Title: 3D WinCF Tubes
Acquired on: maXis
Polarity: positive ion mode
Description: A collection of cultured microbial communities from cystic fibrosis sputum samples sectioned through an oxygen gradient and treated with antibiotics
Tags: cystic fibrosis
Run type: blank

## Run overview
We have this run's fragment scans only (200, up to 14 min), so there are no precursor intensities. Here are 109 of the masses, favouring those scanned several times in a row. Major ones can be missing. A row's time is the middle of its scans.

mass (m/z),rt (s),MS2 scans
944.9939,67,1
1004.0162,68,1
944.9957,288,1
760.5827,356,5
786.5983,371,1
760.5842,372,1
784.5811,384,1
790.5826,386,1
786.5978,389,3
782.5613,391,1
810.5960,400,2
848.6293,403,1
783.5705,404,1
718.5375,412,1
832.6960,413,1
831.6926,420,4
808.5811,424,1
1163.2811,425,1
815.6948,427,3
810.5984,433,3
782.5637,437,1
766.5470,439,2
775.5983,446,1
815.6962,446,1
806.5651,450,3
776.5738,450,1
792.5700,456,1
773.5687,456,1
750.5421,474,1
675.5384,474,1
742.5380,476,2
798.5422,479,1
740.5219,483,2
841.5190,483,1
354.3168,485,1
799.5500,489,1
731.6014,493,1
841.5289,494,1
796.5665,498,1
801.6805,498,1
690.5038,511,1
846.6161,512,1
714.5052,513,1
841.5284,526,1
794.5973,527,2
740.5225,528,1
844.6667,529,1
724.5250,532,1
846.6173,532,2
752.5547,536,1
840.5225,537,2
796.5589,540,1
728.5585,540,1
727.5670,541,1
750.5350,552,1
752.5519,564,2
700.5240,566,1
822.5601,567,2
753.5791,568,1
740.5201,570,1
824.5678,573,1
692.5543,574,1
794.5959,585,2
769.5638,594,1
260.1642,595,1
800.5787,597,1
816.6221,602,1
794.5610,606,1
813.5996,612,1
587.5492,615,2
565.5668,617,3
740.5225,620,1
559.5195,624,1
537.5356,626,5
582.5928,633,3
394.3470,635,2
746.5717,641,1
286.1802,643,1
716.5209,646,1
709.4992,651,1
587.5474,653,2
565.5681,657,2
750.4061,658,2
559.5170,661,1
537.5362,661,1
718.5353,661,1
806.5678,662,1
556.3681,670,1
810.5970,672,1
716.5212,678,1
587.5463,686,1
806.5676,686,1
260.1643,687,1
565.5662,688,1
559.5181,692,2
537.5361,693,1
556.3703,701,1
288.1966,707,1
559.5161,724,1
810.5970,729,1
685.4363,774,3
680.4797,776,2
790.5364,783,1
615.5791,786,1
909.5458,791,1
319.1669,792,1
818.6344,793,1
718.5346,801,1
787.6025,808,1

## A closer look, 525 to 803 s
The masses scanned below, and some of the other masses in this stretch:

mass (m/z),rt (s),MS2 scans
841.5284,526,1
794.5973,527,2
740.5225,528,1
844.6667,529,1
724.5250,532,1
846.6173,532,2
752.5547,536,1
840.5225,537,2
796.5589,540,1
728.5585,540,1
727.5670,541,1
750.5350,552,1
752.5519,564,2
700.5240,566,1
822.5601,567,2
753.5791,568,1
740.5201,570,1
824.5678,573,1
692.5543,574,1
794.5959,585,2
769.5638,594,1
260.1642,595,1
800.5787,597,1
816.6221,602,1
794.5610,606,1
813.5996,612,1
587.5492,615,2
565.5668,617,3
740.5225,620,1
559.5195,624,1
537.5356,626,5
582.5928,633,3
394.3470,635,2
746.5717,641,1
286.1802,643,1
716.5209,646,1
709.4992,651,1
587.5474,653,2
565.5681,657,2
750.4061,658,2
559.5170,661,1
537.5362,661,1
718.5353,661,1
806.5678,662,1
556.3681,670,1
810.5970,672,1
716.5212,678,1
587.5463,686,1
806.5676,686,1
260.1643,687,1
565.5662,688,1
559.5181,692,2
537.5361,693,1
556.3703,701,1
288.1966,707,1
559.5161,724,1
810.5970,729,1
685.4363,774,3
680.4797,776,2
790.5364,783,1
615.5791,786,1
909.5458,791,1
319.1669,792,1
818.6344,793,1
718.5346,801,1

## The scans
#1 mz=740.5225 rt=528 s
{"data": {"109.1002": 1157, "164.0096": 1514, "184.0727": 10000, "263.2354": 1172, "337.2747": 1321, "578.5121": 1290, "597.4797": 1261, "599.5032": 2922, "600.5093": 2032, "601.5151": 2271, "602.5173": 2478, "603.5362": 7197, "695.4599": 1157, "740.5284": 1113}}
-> The ion is C41H75NO8P+. Estimated probability 0.97. Class: Glycerophospholipids.
Peak assignments: m/z 740.5284 C41H75NO8P+ precursor; m/z 695.4599 C39H68O8P+ (C2H7N lost); m/z 603.5362 C39H71O4+ (C2H4NO4P lost); m/z 601.5151 C39H69O4+ (C2H6NO4P lost); m/z 600.5093 C35H71NO4P+ (C6H4O4 lost); m/z 599.5032 C39H67O4+ (C2H8NO4P lost); m/z 578.5121 C36H68NO4+ (C5H7O4P lost); m/z 263.2354 C18H31O+; m/z 164.0096 C4H7NO4P+; m/z 109.1002 C8H13+

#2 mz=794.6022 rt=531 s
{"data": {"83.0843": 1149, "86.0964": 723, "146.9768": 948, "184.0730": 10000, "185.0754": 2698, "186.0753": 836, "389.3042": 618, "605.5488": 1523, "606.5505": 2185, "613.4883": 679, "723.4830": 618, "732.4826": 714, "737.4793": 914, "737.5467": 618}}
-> Probably PC O-38:5, C46H84NO7P, as [M+H]+. Estimated probability 0.74.
Peak assignments: m/z 737.5467 C43H78O7P+ (C3H7N lost); m/z 605.5488 C39H73O4+ (C7H12NO3P lost); m/z 389.3042 C25H41O3+; m/z 86.0964 C5H12N+; m/z 83.0843 C6H11+

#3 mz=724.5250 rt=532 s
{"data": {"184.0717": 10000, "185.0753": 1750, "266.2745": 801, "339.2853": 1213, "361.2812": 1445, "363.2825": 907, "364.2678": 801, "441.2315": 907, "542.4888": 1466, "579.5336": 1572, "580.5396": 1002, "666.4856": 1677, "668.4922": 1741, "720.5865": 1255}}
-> Best ion formula, uncertain: C41H75NO7P+. Estimated probability 0.74. Class: Glycerophospholipids.
Peak assignments: m/z 666.4856 C38H69NO6P+ (C3H6O lost); m/z 579.5336 C37H71O4+ (C4H4NO3P lost); m/z 542.4888 C36H64NO2+ (C5H11O5P lost); m/z 339.2853 C21H39O3+

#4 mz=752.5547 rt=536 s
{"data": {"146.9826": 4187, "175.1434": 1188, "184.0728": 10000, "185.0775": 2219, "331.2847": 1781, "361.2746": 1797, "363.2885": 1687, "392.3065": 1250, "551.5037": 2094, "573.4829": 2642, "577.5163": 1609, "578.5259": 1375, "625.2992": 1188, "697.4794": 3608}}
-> Best ion formula, uncertain: C43H79NO7P+.
Peak assignments: m/z 577.5163 C37H69O4+ (C6H10NO3P lost); m/z 573.4829 C37H65O4+ (C6H14NO3P lost); m/z 551.5037 C35H67O4+; m/z 363.2885 C23H39O3+; m/z 361.2746 C23H37O3+; m/z 331.2847 C19H39O4+; m/z 146.9826 C4H4O4P+

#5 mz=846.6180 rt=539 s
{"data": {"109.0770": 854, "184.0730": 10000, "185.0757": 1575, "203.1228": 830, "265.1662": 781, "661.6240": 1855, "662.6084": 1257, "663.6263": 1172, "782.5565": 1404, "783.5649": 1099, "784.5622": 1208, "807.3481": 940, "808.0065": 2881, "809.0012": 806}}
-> Probably PC 38:2;O2, C46H88NO10P, as [M+H]+. Estimated probability 0.74.
Peak assignments: m/z 663.6263 C43H83O4+ (C3H6NO6P lost); m/z 662.6084 C42H80NO4+ (C4H9O6P lost); m/z 661.6240 C40H86O4P+ (C6H3NO6 lost)

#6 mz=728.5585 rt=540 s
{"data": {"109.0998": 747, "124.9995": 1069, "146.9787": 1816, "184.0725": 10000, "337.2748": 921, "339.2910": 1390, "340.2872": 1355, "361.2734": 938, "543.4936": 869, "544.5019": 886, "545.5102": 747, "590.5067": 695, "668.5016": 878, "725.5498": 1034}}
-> C41H79NO7P+; most likely C41H78NO7P as [M+H]+. No structure assigned. Estimated probability 0.74.
Peak assignments: m/z 668.5016 C38H71NO6P+ (C3H8O lost); m/z 361.2734 C23H37O3+; m/z 124.9995 C2H6O4P+; m/z 109.0998 C8H13+

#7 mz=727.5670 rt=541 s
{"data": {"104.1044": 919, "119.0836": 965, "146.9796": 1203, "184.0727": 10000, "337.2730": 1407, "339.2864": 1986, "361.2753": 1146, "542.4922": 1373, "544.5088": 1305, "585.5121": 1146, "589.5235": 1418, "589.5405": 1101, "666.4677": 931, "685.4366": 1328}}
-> Best ion formula, uncertain: C39H81N2NaO6P+. This spectrum alone may not be enough to confirm it. Estimated probability 0.57.

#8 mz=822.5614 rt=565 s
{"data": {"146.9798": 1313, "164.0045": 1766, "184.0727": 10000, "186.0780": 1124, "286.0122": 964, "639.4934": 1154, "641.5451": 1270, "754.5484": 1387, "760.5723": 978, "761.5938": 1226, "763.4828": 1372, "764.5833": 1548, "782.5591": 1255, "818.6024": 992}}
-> C46H81NO9P+; most likely C46H80NO9P as [M+H]+. No structure assigned. Estimated probability 0.74.
Peak assignments: m/z 763.4828 C43H72O9P+ (C3H9N lost)

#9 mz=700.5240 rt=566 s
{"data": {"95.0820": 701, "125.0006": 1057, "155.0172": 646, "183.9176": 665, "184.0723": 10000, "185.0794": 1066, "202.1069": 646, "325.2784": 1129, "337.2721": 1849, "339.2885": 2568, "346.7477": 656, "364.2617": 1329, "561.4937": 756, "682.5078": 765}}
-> Formula only (level 4): ion C39H75NO7P+; adduct uncertain.
Peak assignments: m/z 339.2885 C21H39O3+; m/z 337.2721 C21H37O3+; m/z 202.1069 C9H16NO4+; m/z 125.0006 C2H6O4P+

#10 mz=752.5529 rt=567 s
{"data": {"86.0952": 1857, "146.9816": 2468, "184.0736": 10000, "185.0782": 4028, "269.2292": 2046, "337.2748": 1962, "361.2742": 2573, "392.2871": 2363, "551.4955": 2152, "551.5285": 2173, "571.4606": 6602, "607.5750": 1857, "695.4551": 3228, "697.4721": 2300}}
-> Fragments with one fitting formula: 86.0952 C5H12N+.

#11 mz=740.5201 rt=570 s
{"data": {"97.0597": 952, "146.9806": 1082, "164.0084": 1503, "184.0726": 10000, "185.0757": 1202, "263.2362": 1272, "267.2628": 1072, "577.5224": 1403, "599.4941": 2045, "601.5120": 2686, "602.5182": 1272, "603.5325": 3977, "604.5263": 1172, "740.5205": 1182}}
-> Best ion formula, uncertain: C41H75NO8P+. Estimated probability 0.74.
Peak assignments: m/z 740.5205 C41H75NO8P+ precursor; m/z 604.5263 C38H70NO4+ (C3H5O4P lost); m/z 603.5325 C39H71O4+ (C2H4NO4P lost); m/z 263.2362 C18H31O+

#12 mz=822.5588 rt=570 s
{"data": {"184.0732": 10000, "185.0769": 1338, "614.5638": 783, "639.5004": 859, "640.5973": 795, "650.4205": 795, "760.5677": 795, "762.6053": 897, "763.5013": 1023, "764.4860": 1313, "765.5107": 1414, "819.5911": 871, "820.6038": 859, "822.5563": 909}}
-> Tentatively the lipid PC 38:6;O (C46H80NO9P, [M+H]+). This scan alone may not settle the call. Estimated probability 0.65.
Peak assignments: m/z 822.5563 C46H81NO9P+ precursor; m/z 764.4860 C42H71NO9P+ (C4H10 lost)

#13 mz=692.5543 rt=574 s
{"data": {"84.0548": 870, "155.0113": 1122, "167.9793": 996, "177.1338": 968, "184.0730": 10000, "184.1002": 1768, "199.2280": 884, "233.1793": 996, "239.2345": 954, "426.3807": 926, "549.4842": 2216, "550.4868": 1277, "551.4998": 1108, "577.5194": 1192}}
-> Lipid: PC O-30:0 (C38H78NO7P, [M+H]+).
Peak assignments: m/z 577.5194 C37H69O4+; m/z 551.4998 C35H67O4+; m/z 549.4842 C35H65O4+; m/z 239.2345 C16H31O+

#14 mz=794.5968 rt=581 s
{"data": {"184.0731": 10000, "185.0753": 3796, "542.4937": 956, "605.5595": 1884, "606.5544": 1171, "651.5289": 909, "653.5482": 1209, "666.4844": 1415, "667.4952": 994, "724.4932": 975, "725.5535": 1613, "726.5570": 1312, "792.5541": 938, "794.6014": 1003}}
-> No annotation.

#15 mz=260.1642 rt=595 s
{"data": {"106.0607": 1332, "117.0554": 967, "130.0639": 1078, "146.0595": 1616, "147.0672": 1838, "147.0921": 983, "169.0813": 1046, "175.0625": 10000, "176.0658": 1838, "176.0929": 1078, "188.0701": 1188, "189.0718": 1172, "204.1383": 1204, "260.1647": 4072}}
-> Tentatively 2-heptyl-3-hydroxy-4(1H)-Quinolone, CCCCCCCc1nc2ccccc2c(O)c1O or a related isomer (C16H21NO2, [M+H]+). Estimated probability 0.59. Class: Quinolines and derivatives.
Possible structures for C16H21NO2 [M+H]+ (probability): 2-heptyl-3-hydroxy-4(1H)-Quinolone, CCCCCCCc1nc2ccccc2c(O)c1O (0.43); none of these (0.57)
Peak assignments: m/z 260.1647 C16H22NO2+ precursor; m/z 204.1383 C13H18NO+ (C3H4O lost); m/z 188.0701 C11H10NO2+ (C5H12 lost); m/z 146.0595 C9H8NO+ (C7H14O lost); m/z 130.0639 C9H8N+ (C7H14O2 lost)

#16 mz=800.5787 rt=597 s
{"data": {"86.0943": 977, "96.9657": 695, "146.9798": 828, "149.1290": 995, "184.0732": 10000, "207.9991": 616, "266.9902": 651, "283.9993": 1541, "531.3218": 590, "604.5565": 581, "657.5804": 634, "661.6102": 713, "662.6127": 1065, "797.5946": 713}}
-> C44H83NO9P+; most likely C44H82NO9P as [M+H]+. No structure assigned. Estimated probability 0.82.
Peak assignments: m/z 661.6102 C43H81O4+ (CH2NO5P lost); m/z 657.5804 C43H77O4+ (CH6NO5P lost); m/z 207.9991 C5H7NO6P+

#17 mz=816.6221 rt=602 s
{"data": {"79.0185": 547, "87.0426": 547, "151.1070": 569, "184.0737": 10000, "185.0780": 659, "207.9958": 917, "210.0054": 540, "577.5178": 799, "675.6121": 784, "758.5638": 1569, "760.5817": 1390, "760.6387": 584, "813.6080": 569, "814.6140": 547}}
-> Fragments with one fitting formula: 87.0426 C4H7O2+, 79.0185 C5H3O+.

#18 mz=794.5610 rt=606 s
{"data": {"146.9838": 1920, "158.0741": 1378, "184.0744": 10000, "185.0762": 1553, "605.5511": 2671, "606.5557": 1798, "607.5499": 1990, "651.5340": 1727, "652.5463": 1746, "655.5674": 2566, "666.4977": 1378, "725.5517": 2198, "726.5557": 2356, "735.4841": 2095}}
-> Precursor loses C3H9N to 735.4841.

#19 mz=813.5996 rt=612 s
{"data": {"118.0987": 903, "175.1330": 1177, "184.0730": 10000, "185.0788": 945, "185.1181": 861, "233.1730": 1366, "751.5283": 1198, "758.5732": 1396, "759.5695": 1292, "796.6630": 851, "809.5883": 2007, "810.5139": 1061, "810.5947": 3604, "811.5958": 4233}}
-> Precursor loses 3 H2O to 759.5695.

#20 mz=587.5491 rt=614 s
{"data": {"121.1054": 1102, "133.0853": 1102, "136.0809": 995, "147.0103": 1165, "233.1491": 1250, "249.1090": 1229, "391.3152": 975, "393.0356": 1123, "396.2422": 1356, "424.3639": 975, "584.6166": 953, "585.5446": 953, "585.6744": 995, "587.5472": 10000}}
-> The ion is C36H72N2NaO2+. Another ion of the same compound would help confirm this.

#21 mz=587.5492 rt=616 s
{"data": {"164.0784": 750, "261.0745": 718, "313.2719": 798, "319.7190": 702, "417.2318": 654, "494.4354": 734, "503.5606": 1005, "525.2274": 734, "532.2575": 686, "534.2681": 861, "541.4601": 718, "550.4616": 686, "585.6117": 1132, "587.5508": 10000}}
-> The ion is C36H72N2NaO2+. Another ion of the same compound would help confirm this.

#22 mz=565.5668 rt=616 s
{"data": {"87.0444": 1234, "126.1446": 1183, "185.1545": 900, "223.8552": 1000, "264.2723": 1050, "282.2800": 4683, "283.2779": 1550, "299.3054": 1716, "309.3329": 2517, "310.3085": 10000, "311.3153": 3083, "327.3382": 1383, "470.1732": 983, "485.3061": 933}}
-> Best ion formula, uncertain: C36H73N2O2+. Estimated probability 0.52.
Possible structures for C36H72N2O2 [M+H]+ (probability): N-[2-(hexadecanoylamino)ethyl]octadecanamide, CCCCCCCCCCCCCCCCCC(=O)NCCNC(=O)CCCCCCCCCCCCCCC (0.20); N-[4-(hexadecanoylamino)butyl]hexadecanamide, CCCCCCCCCCCCCCCC(=O)NCCCCNC(=O)CCCCCCCCCCCCCCC (0.06); none of these (0.74)
Peak assignments: m/z 327.3382 C20H43N2O+; m/z 310.3085 C20H40NO+; m/z 299.3054 C18H39N2O+; m/z 282.2800 C18H36NO+; m/z 185.1545 C11H21O2+; m/z 87.0444 C4H7O2+

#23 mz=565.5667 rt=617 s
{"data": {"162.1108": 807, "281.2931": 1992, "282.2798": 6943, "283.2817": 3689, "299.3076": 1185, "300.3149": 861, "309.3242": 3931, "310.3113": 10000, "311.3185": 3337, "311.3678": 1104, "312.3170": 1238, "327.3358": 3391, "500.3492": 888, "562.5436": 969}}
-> Best ion formula, uncertain: C36H73N2O2+. Estimated probability 0.55.
Possible structures for C36H72N2O2 [M+H]+ (probability): N-[2-(hexadecanoylamino)ethyl]octadecanamide, CCCCCCCCCCCCCCCCCC(=O)NCCNC(=O)CCCCCCCCCCCCCCC (0.19); N-[4-(hexadecanoylamino)butyl]hexadecanamide, CCCCCCCCCCCCCCCC(=O)NCCCCNC(=O)CCCCCCCCCCCCCCC (0.11); none of these (0.70)
Peak assignments: m/z 327.3358 C20H43N2O+; m/z 311.3678 C22H47+; m/z 310.3113 C20H40NO+; m/z 309.3242 C20H41N2+; m/z 282.2798 C18H36NO+; m/z 281.2931 C18H37N2+

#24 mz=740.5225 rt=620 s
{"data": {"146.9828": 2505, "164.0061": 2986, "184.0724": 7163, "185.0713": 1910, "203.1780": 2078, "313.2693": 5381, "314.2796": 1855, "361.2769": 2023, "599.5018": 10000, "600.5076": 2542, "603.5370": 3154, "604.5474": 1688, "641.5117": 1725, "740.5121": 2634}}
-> The ion is C41H75NO8P+. Estimated probability 0.99.
Peak assignments: m/z 740.5121 C41H75NO8P+ precursor; m/z 641.5117 C41H69O5+; m/z 603.5370 C39H71O4+ (C2H4NO4P lost); m/z 599.5018 C39H67O4+ (C2H8NO4P lost); m/z 203.1780 C15H23+; m/z 146.9828 C4H4O4P+

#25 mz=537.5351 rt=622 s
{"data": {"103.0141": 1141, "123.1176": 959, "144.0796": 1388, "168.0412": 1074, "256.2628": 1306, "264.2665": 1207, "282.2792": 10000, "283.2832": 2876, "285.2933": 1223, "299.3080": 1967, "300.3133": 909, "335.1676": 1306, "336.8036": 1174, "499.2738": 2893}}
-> Best ion formula, uncertain: C34H69N2O2+.

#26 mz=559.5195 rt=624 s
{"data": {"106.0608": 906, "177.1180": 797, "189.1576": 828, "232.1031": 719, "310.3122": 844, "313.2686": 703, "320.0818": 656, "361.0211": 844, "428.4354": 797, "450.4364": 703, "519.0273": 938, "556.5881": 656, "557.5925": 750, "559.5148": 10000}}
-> The ion is C34H68N2NaO2+. Another ion of the same compound would help confirm this.

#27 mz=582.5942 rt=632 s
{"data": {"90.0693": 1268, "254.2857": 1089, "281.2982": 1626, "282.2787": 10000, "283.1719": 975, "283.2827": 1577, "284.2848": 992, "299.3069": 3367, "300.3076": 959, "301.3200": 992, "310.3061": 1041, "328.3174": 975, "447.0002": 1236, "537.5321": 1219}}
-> The ion is C36H76N3O2+. Another ion of the same compound would help confirm this. Estimated probability 0.95.
Peak assignments: m/z 537.5321 C34H69N2O2+ (C2H7N lost); m/z 328.3174 C20H42NO2+; m/z 301.3200 C18H41N2O+; m/z 299.3069 C18H39N2O+; m/z 282.2787 C18H36NO+

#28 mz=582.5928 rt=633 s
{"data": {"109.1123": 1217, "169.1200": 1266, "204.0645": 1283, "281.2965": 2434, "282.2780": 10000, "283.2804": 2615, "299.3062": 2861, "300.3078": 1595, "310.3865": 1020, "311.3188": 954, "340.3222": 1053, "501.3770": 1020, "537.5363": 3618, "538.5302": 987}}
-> The ion is C36H76N3O2+. Another ion of the same compound would help confirm this. Estimated probability 0.93.
Peak assignments: m/z 538.5302 C33H68N3O2+ (C3H8 lost); m/z 537.5363 C34H69N2O2+ (C2H7N lost); m/z 340.3222 C21H42NO2+; m/z 299.3062 C18H39N2O+; m/z 282.2780 C18H36NO+; m/z 281.2965 C18H37N2+

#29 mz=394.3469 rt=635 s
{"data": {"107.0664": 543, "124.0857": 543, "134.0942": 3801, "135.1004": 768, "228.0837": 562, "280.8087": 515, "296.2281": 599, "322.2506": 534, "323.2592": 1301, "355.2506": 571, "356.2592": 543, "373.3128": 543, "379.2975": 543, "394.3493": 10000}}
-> The ion is C28H44N+. This scan alone may not settle the call.

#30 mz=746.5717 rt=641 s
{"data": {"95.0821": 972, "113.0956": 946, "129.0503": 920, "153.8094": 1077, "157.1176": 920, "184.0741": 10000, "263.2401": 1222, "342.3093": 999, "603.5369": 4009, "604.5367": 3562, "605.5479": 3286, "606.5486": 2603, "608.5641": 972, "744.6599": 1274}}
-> The ion is C41H81NO8P+. Estimated probability 0.95.
Peak assignments: m/z 605.5479 C39H73O4+ (C2H8NO4P lost); m/z 604.5367 C35H75NO4P+ (C6H6O4 lost); m/z 603.5369 C39H71O4+; m/z 113.0956 C7H13O+

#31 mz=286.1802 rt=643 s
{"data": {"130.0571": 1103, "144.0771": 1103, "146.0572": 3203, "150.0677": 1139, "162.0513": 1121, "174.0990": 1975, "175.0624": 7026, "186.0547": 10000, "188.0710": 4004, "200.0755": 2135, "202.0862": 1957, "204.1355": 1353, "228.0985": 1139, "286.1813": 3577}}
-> C18H24NO2+; most likely C18H23NO2 as [M+H]+. No structure assigned. Estimated probability 0.81.
Possible structures for C18H23NO2 [M+H]+ (probability): 1-hydroxy-2-(non-1-en-1-yl)quinolin-4-one, CCCCCCCC=Cc1cc(=O)c2ccccc2n1O (0.29); none of these (0.71)
Peak assignments: m/z 286.1813 C18H24NO2+ precursor; m/z 202.0862 C12H12NO2+ (C6H12 lost); m/z 188.0710 C11H10NO2+ (C7H14 lost); m/z 186.0547 C11H8NO2+ (C7H16 lost)

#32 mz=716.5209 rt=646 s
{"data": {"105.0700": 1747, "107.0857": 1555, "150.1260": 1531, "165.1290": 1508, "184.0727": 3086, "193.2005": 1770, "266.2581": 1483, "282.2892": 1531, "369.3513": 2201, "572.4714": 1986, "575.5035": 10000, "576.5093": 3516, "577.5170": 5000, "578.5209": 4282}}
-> Best ion formula, uncertain: C39H75NO8P+. Estimated probability 0.81.
Peak assignments: m/z 577.5170 C37H69O4+ (C2H6NO4P lost); m/z 575.5035 C37H67O4+ (C2H8NO4P lost); m/z 369.3513 C27H45+; m/z 150.1260 C10H16N+; m/z 107.0857 C8H11+; m/z 105.0700 C8H9+

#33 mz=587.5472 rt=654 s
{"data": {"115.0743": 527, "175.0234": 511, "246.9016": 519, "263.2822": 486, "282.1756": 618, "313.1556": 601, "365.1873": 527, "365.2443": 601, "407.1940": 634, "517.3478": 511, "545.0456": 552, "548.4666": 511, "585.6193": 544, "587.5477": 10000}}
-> The ion is C36H72N2NaO2+. Another ion of the same compound would help confirm this.

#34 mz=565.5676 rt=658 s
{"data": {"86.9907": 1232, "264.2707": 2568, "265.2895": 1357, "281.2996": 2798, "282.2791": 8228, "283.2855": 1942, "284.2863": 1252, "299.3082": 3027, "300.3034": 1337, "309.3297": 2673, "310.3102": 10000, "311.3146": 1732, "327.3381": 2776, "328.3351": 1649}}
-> Best ion formula, uncertain: C36H73N2O2+. Estimated probability 0.57.
Possible structures for C36H72N2O2 [M+H]+ (probability): N-[2-(hexadecanoylamino)ethyl]octadecanamide, CCCCCCCCCCCCCCCCCC(=O)NCCNC(=O)CCCCCCCCCCCCCCC (0.32); N-[4-(hexadecanoylamino)butyl]hexadecanamide, CCCCCCCCCCCCCCCC(=O)NCCCCNC(=O)CCCCCCCCCCCCCCC (0.06); none of these (0.62)
Peak assignments: m/z 327.3381 C20H43N2O+; m/z 310.3102 C20H40NO+; m/z 282.2791 C18H36NO+; m/z 265.2895 C19H37+

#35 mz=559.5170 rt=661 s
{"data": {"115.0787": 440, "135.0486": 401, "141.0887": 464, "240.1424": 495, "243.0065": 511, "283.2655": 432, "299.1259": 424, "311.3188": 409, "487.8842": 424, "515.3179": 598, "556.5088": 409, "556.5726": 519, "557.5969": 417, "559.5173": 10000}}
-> The ion is C34H68N2NaO2+. Another ion of the same compound would help confirm this.

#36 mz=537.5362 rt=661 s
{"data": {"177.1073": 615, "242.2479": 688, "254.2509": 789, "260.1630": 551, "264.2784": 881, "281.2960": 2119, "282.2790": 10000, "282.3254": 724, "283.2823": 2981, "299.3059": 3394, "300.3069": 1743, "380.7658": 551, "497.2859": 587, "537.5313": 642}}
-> Best ion formula, uncertain: C34H69N2O2+. Estimated probability 0.56.
Possible structures for C34H68N2O2 [M+H]+ (probability): N-[2-(hexadecanoylamino)ethyl]hexadecanamide, CCCCCCCCCCCCCCCC(=O)NCCNC(=O)CCCCCCCCCCCCCCC (0.20); none of these (0.80)
Peak assignments: m/z 537.5313 C34H69N2O2+ precursor; m/z 299.3059 C18H39N2O+; m/z 282.2790 C18H36NO+; m/z 281.2960 C18H37N2+; m/z 242.2479 C15H32NO+

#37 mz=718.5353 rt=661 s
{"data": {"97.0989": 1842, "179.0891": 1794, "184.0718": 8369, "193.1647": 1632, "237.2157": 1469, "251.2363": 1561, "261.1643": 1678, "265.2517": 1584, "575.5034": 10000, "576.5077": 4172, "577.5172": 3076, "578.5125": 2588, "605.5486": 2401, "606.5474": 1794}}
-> Best ion formula, uncertain: C39H77NO8P+. Estimated probability 0.81. Class: Glycerophospholipids.
Peak assignments: m/z 606.5474 C38H72NO4+ (CH5O4P lost); m/z 578.5125 C36H68NO4+ (C3H9O4P lost); m/z 577.5172 C37H69O4+ (C2H8NO4P lost); m/z 575.5034 C37H67O4+; m/z 265.2517 C18H33O+; m/z 261.1643 C20H21+; m/z 251.2363 C17H31O+

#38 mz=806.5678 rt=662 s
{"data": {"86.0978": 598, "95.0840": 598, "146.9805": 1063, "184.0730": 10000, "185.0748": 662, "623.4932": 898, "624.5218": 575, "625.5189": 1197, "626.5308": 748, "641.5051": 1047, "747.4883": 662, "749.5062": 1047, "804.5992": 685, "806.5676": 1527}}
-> C46H81NO8P+; most likely C46H80NO8P as [M+H]+. No structure assigned. Estimated probability 0.81.
Peak assignments: m/z 806.5676 C46H81NO8P+ precursor; m/z 749.5062 C43H74O8P+ (C3H7N lost); m/z 747.4883 C43H72O8P+ (C3H9N lost); m/z 95.0840 C7H11+

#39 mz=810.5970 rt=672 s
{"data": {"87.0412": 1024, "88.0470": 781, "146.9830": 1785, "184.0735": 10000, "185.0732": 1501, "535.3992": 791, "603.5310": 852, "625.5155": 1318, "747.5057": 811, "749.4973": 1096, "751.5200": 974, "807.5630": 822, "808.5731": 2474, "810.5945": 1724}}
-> Probably PC 38:4, C46H84NO8P, as [M+H]+. Estimated probability 0.78.
Peak assignments: m/z 810.5945 C46H85NO8P+ precursor; m/z 751.5200 C43H76O8P+ (C3H9N lost); m/z 603.5310 C39H71O4+; m/z 146.9830 C4H4O4P+

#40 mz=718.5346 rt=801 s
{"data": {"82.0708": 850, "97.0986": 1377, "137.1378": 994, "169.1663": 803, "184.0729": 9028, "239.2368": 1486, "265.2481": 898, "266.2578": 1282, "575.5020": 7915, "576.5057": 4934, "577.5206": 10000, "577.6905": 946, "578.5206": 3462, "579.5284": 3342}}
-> The ion is C39H77NO8P+. Estimated probability 0.99.
Peak assignments: m/z 578.5206 C33H73NO4P+ (C6H4O4 lost); m/z 577.5206 C37H69O4+ (C2H8NO4P lost); m/z 576.5057 C33H71NO4P+ (C6H6O4 lost); m/z 575.5020 C37H67O4+; m/z 239.2368 C16H31O+

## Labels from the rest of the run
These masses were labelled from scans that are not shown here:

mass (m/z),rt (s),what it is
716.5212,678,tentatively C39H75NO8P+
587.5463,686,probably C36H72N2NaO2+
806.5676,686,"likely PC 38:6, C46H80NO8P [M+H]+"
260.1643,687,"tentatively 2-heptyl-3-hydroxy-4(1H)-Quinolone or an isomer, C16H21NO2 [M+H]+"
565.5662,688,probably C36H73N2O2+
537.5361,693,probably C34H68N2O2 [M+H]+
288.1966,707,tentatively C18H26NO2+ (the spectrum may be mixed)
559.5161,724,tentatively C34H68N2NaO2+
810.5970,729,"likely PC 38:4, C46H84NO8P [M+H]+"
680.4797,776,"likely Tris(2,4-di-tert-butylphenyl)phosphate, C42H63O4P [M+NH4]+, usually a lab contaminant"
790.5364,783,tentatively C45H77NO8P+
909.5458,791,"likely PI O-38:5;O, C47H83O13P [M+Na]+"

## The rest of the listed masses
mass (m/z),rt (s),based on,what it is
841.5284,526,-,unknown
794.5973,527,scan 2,"likely PC O-38:5, C46H84NO7P [M+H]+"
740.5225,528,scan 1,C41H75NO8P+
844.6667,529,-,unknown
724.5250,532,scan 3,tentatively C41H75NO7P+
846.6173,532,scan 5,"likely PC 38:2;O2, C46H88NO10P [M+H]+"
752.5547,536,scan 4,tentatively C43H79NO7P+
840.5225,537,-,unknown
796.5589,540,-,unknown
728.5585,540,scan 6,probably C41H78NO7P [M+H]+
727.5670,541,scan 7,tentatively C39H81N2NaO6P+
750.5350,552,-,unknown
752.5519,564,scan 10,unknown
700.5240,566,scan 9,C39H75NO7P+
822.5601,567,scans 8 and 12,"tentatively PC 38:6;O, C46H80NO9P [M+H]+"
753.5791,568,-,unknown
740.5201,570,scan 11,tentatively C41H75NO8P+
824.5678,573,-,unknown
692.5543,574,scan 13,"PC O-30:0, C38H78NO7P [M+H]+"
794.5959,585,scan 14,unknown
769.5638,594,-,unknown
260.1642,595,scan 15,"tentatively 2-heptyl-3-hydroxy-4(1H)-Quinolone or an isomer, C16H21NO2 [M+H]+"
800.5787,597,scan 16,probably C44H82NO9P [M+H]+
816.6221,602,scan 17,unknown
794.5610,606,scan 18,unknown
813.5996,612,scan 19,unknown
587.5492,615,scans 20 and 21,probably C36H72N2NaO2+
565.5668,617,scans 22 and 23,tentatively C36H73N2O2+
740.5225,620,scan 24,C41H75NO8P+
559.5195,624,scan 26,probably C34H68N2NaO2+
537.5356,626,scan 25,tentatively C34H69N2O2+
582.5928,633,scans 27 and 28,probably C36H76N3O2+
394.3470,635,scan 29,probably C28H44N+
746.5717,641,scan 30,C41H81NO8P+
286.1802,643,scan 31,probably C18H23NO2 [M+H]+
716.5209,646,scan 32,tentatively C39H75NO8P+
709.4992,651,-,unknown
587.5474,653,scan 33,probably C36H72N2NaO2+
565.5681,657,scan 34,tentatively C36H73N2O2+
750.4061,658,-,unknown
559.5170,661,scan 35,probably C34H68N2NaO2+
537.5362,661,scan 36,tentatively C34H69N2O2+
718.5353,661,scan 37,tentatively C39H77NO8P+
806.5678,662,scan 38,probably C46H80NO8P [M+H]+
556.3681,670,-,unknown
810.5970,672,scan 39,"likely PC 38:4, C46H84NO8P [M+H]+"
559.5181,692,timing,probably [M+Na]+ of the molecule that gives 537.5361 (C34H68N2O2)
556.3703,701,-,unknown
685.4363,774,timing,"probably [M+Na]+ of the molecule that gives 680.4797 (likely Tris(2,4-di-tert-butylphenyl)phosphate), usually a lab contaminant"
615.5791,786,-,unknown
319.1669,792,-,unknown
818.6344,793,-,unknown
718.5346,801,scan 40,C39H77NO8P+

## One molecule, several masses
- At 693 s, 2 masses probably come from one molecule, C34H68N2O2: 537.5361 [M+H]+ and 559.5181 [M+Na]+.
- At 776 s, 2 masses probably come from one molecule, likely Tris(2,4-di-tert-butylphenyl)phosphate (C42H63O4P), usually a lab contaminant: 680.4797 [M+NH4]+ and 685.4363 [M+Na]+.